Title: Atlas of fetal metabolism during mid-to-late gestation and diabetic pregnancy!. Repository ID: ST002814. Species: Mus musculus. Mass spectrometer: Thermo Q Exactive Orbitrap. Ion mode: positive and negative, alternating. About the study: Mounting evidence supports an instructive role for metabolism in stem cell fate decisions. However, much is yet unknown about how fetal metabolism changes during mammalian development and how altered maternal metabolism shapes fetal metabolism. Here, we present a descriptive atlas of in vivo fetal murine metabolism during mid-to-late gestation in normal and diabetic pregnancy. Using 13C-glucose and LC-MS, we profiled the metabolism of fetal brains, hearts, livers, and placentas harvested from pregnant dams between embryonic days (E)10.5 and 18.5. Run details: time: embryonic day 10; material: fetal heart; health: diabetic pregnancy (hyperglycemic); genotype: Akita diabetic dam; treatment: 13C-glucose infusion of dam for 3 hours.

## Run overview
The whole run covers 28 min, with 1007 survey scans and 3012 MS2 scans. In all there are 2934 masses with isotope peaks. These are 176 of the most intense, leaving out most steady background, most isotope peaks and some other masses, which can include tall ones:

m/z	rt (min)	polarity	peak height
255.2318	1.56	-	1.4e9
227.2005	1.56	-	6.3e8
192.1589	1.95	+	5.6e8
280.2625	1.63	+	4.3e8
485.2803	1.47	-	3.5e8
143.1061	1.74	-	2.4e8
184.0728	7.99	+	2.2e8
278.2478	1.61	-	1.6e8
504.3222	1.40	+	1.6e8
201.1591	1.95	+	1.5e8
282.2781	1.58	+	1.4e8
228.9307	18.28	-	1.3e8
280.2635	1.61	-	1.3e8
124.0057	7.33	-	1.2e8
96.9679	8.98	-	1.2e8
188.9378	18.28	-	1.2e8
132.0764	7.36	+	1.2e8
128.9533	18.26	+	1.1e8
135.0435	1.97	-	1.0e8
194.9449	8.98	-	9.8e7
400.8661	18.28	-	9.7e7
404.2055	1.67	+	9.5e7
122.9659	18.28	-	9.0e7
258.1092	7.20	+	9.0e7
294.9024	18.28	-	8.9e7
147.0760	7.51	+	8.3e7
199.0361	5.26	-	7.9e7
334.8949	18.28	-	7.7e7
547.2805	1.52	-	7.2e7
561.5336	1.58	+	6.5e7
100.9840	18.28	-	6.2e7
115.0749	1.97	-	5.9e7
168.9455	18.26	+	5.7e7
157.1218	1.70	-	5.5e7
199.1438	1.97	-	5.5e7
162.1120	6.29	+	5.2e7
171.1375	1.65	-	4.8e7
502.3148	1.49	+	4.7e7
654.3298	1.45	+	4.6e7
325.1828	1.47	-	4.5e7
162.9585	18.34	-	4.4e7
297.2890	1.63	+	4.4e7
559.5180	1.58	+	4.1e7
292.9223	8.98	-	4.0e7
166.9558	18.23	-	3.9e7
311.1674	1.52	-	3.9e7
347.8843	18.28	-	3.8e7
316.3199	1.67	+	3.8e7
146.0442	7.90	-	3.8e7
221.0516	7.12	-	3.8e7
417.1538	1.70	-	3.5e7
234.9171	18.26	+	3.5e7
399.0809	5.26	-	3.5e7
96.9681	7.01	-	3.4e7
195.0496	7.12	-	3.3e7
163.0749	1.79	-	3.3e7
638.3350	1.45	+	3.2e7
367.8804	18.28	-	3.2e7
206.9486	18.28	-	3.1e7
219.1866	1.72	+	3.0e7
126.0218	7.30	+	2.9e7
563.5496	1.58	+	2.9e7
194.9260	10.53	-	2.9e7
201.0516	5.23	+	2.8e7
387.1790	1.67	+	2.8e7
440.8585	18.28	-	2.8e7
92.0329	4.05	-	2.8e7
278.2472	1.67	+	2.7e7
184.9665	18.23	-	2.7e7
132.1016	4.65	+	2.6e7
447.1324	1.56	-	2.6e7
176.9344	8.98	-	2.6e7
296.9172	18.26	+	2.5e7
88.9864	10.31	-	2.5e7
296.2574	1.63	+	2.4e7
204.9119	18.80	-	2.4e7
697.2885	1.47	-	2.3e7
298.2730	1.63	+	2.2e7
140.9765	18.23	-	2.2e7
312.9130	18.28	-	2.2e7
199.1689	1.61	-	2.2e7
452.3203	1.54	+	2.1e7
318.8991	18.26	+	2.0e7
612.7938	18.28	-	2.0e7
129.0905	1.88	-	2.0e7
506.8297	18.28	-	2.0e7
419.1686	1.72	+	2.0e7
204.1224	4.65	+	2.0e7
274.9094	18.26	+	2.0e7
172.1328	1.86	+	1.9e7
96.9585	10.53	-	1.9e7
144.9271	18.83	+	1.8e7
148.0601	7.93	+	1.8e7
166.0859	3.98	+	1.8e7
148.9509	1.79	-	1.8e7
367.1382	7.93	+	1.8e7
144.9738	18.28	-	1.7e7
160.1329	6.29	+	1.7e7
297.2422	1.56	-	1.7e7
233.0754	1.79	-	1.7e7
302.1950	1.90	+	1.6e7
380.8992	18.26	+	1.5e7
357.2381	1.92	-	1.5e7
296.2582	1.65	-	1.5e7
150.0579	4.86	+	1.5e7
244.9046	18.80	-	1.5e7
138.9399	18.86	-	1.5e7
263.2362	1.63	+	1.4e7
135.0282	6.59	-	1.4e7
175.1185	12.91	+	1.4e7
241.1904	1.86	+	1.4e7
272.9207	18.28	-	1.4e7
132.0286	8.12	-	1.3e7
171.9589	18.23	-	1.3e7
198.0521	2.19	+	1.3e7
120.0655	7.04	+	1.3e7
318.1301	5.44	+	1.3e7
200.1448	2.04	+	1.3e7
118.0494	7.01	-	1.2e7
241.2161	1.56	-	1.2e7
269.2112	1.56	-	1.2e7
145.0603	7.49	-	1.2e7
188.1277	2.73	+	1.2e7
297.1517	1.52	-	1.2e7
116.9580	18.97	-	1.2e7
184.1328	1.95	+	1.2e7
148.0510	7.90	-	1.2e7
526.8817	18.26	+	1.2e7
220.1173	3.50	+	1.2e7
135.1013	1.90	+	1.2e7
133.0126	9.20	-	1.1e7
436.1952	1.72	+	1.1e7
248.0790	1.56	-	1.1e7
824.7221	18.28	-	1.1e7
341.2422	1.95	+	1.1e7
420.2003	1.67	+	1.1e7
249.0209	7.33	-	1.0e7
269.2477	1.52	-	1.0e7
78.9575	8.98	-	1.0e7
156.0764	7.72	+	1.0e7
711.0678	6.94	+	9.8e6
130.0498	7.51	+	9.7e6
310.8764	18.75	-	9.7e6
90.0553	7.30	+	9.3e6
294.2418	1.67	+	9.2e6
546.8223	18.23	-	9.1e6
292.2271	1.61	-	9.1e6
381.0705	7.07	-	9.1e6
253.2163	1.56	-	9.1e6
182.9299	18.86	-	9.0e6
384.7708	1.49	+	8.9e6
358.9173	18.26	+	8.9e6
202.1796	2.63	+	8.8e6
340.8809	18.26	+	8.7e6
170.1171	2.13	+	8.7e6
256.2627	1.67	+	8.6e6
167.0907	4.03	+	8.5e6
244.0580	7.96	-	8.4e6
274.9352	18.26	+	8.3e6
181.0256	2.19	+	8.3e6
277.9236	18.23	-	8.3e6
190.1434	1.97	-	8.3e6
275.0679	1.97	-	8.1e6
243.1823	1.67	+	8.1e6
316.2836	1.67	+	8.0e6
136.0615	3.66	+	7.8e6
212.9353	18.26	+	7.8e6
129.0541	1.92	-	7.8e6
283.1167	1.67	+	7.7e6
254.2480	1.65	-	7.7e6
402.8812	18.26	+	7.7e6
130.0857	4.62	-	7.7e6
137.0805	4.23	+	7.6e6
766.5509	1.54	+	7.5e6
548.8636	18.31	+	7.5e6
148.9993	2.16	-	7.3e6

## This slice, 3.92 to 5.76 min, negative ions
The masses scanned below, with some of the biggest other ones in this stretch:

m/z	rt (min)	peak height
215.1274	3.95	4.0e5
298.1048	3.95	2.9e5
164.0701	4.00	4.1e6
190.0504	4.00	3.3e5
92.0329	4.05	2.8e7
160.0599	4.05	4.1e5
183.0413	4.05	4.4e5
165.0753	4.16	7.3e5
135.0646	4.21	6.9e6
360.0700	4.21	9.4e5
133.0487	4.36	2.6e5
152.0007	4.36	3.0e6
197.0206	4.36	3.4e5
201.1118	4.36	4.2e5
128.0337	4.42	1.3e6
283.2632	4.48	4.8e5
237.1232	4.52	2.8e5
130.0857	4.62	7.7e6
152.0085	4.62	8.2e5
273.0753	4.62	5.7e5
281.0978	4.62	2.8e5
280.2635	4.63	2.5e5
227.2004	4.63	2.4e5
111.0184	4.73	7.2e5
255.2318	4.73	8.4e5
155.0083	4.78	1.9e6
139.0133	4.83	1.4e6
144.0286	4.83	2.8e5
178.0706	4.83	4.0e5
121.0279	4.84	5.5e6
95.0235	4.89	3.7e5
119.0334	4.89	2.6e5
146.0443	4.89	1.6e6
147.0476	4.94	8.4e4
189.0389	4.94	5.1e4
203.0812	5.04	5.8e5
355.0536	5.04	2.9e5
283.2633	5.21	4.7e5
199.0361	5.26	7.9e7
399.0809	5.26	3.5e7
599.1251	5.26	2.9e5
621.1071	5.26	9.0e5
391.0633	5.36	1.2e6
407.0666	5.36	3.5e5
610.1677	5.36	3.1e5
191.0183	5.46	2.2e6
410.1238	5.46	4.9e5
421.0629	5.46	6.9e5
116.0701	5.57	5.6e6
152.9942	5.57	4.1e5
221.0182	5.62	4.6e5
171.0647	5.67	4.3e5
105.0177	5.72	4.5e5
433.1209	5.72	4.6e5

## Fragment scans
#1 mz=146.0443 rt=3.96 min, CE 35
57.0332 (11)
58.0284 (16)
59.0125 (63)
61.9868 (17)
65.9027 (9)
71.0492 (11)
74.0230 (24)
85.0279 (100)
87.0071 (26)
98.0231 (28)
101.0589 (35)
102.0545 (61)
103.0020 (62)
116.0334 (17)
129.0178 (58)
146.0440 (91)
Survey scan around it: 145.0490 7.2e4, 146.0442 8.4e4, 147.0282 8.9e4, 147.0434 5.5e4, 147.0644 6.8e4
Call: Mass differences fit NH3 to 129.0178, CH2O to 116.0334, CO2 to 102.0545. No formula scored well. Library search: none.

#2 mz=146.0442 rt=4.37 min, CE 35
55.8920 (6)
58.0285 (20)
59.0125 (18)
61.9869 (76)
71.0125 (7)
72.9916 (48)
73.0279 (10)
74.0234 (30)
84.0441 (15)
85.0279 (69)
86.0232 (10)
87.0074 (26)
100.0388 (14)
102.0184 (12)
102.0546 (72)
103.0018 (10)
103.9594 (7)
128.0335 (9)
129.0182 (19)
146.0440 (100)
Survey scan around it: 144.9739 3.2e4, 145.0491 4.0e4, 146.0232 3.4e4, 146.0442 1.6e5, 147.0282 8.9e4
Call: Mass differences fit NH3 to 129.0182, CO2 to 102.0546, CH2O2 to 100.0388, C2H4O2 to 86.0232. No formula scored well. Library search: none.

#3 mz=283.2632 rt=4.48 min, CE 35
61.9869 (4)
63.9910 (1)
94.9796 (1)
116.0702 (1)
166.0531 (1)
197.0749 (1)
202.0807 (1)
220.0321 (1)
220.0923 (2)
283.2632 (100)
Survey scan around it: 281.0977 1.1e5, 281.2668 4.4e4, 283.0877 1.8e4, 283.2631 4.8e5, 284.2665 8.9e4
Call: Best ion formula, uncertain: C18H35O2-.

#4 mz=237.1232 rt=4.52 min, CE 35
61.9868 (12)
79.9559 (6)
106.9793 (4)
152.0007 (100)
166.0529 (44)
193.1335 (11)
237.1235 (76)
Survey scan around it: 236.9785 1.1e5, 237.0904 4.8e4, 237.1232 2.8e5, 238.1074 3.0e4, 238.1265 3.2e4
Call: Mass differences fit CO2 to 193.1335. Best ion formula, uncertain: C12H17N2O3-. A better scan would help confirm this.

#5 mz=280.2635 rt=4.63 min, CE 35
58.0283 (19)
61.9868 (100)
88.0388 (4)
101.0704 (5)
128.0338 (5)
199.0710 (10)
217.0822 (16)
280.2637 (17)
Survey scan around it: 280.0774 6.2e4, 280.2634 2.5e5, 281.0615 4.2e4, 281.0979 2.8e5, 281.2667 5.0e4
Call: Best ion formula, uncertain: C18H34NO-. A better scan would help confirm this. Much of the strong signal is not assigned to this ion.

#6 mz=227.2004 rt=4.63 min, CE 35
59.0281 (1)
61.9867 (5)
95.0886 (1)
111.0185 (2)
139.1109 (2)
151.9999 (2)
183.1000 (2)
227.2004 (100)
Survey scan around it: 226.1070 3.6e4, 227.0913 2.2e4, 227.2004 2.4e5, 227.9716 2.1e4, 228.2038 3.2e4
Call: Best ion formula, uncertain: C14H27O2-.

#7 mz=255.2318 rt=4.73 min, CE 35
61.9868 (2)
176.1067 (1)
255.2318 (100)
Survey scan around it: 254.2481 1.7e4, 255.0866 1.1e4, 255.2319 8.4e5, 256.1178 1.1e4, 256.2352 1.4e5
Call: Best ion formula, uncertain: C16H31O2-. A better scan would help confirm this.

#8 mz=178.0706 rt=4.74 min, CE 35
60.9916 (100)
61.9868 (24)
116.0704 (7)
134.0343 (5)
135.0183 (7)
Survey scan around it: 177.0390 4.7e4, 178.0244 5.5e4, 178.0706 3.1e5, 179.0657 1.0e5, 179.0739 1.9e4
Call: Best ion formula, uncertain: C6H12NO5-. This ion alone may not settle the call. Much of the strong signal is not assigned to this ion.

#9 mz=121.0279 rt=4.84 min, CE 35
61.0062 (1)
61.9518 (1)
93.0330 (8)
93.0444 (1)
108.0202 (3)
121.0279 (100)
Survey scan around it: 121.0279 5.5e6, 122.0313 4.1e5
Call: Mass differences fit CO to 93.0330, C2H4O2 to 61.0062. Fragments with one fitting formula: 108.0202 C4H2N3O-. No formula scored well. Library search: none.

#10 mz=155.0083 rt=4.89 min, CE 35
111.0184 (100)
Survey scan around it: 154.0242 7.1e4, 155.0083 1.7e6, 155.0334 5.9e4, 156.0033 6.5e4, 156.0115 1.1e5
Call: Mass differences fit CO2 to 111.0184. Composition C5H3N2O4-; not identified further. A better scan would help confirm this.

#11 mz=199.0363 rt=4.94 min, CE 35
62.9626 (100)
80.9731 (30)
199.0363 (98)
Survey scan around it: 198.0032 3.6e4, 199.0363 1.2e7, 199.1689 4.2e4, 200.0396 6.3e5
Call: Best ion formula, uncertain: C5H12O6P-. Much of the strong signal is not assigned to this ion.

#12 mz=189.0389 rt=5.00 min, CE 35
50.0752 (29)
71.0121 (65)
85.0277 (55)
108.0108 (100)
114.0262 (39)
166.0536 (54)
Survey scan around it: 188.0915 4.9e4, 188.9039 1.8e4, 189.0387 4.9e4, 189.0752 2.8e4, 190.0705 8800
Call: Best ion formula, uncertain: C7H9O6-. A better scan would help confirm this. Much of the strong signal is not assigned to this ion. The spectrum may be mixed.

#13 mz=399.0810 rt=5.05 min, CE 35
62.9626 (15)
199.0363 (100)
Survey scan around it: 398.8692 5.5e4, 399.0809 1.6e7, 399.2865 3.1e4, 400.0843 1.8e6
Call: Possibly a dimer of the ion at 199.0363. Tentative formulas, best first: C21H20O4PS-, score 0.22. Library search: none.

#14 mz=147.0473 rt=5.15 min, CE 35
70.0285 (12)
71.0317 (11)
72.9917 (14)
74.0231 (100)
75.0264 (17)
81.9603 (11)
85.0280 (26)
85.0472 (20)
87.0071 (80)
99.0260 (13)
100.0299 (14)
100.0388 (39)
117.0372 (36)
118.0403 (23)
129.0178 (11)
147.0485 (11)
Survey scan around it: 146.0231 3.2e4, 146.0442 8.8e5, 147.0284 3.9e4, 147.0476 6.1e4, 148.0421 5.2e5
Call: Mass differences fit CH2O to 117.0372. No formula scored well. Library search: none. The spectrum may be mixed.

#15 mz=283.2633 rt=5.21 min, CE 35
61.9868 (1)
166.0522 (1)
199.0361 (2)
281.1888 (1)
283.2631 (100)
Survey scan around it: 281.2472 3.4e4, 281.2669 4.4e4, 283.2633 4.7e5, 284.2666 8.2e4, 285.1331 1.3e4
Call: Composition C18H35O2-; not identified further.

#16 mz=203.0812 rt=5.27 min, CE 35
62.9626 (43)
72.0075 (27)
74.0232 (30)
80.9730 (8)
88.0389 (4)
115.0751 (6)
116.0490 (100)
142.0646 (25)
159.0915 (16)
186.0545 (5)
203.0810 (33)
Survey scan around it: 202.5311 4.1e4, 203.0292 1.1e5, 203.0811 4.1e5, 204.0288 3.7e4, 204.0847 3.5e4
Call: Mass differences fit CO2 to 159.0915. Best ion formula, uncertain: C11H11N2O2-. This spectrum alone may not be enough to confirm it. Much of the strong signal is not assigned to this ion.

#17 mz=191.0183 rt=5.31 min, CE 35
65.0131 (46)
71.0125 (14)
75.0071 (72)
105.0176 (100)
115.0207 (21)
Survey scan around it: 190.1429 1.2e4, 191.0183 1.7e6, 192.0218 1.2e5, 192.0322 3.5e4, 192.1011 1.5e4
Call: Mass differences fit C3H2O3 to 105.0176. Best ion formula, uncertain: C6H7O7-. A better scan would help confirm this. Much of the strong signal is not assigned to this ion.

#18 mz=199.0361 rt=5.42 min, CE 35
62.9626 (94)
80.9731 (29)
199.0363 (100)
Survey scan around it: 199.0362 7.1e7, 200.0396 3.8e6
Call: Best ion formula, uncertain: C5H12O6P-. Much of the strong signal is not assigned to this ion.

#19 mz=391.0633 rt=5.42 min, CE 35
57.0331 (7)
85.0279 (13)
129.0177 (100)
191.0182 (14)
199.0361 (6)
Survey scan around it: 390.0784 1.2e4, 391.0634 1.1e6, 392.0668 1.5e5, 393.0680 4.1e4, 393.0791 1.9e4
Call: Tentative formulas, best first: C12H16N4O9P-, score 0.11. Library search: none.

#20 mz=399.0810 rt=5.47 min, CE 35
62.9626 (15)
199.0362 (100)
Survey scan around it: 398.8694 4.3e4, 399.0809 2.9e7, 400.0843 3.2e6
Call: Possibly a dimer of the ion at 199.0362. No formula scored well. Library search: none.

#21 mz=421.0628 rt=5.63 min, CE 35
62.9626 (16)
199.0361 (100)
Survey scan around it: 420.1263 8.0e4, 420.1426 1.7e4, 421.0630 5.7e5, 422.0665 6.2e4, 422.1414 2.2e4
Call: Tentative formulas, best first: C17H17N4O5S2-, score 0.12. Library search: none.

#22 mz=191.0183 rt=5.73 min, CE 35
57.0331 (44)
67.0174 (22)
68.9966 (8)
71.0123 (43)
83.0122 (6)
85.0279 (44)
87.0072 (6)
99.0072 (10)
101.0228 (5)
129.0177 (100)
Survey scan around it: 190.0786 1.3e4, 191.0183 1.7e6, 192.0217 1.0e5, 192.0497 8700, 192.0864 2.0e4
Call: Best ion formula, uncertain: C6H7O7-. A better scan would help confirm this. Much of the strong signal is not assigned to this ion.

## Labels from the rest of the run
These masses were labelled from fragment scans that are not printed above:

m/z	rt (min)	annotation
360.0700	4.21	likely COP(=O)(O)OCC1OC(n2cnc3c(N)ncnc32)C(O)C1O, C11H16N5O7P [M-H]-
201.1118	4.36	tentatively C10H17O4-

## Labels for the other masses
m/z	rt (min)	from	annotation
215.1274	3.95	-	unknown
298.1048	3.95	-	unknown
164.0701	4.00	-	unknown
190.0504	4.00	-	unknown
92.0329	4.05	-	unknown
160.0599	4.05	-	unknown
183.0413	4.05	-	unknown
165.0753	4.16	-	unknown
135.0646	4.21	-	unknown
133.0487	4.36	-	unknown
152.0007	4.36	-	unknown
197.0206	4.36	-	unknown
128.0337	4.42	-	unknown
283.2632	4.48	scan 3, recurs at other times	tentatively C18H35O2- (perhaps background, or a peak's tail)
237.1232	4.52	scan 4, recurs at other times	tentatively C12H17N2O3- (perhaps background, or a peak's tail)
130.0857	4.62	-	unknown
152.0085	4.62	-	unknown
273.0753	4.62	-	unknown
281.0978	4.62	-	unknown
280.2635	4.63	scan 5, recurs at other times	tentatively C18H34NO- (the spectrum may be mixed) (perhaps background, or a peak's tail)
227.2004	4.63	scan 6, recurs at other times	tentatively C14H27O2- (perhaps background, or a peak's tail)
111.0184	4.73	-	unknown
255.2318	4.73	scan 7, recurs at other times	tentatively C16H31O2- (perhaps background, or a peak's tail)
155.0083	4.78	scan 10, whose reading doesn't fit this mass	unknown
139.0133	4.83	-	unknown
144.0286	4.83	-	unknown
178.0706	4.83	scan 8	tentatively C6H12NO5- (the spectrum may be mixed)
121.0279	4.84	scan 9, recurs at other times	unknown (perhaps background, or a peak's tail)
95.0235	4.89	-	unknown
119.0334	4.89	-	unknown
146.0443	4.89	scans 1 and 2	unknown
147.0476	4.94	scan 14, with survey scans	probably an isotope peak of 146.0443
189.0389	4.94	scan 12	tentatively C7H9O6- (the spectrum may be mixed)
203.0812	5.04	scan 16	tentatively C11H11N2O2- (the spectrum may be mixed)
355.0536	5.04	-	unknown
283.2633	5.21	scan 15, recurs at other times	probably C18H35O2- (perhaps background, or a peak's tail)
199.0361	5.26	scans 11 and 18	tentatively C5H12O6P- (the spectrum may be mixed)
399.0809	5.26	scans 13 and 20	unknown
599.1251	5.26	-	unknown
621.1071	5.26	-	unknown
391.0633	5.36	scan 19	unknown
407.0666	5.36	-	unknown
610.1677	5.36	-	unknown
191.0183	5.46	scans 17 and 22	tentatively C6H7O7- (the spectrum may be mixed)
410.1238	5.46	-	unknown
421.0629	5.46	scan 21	unknown
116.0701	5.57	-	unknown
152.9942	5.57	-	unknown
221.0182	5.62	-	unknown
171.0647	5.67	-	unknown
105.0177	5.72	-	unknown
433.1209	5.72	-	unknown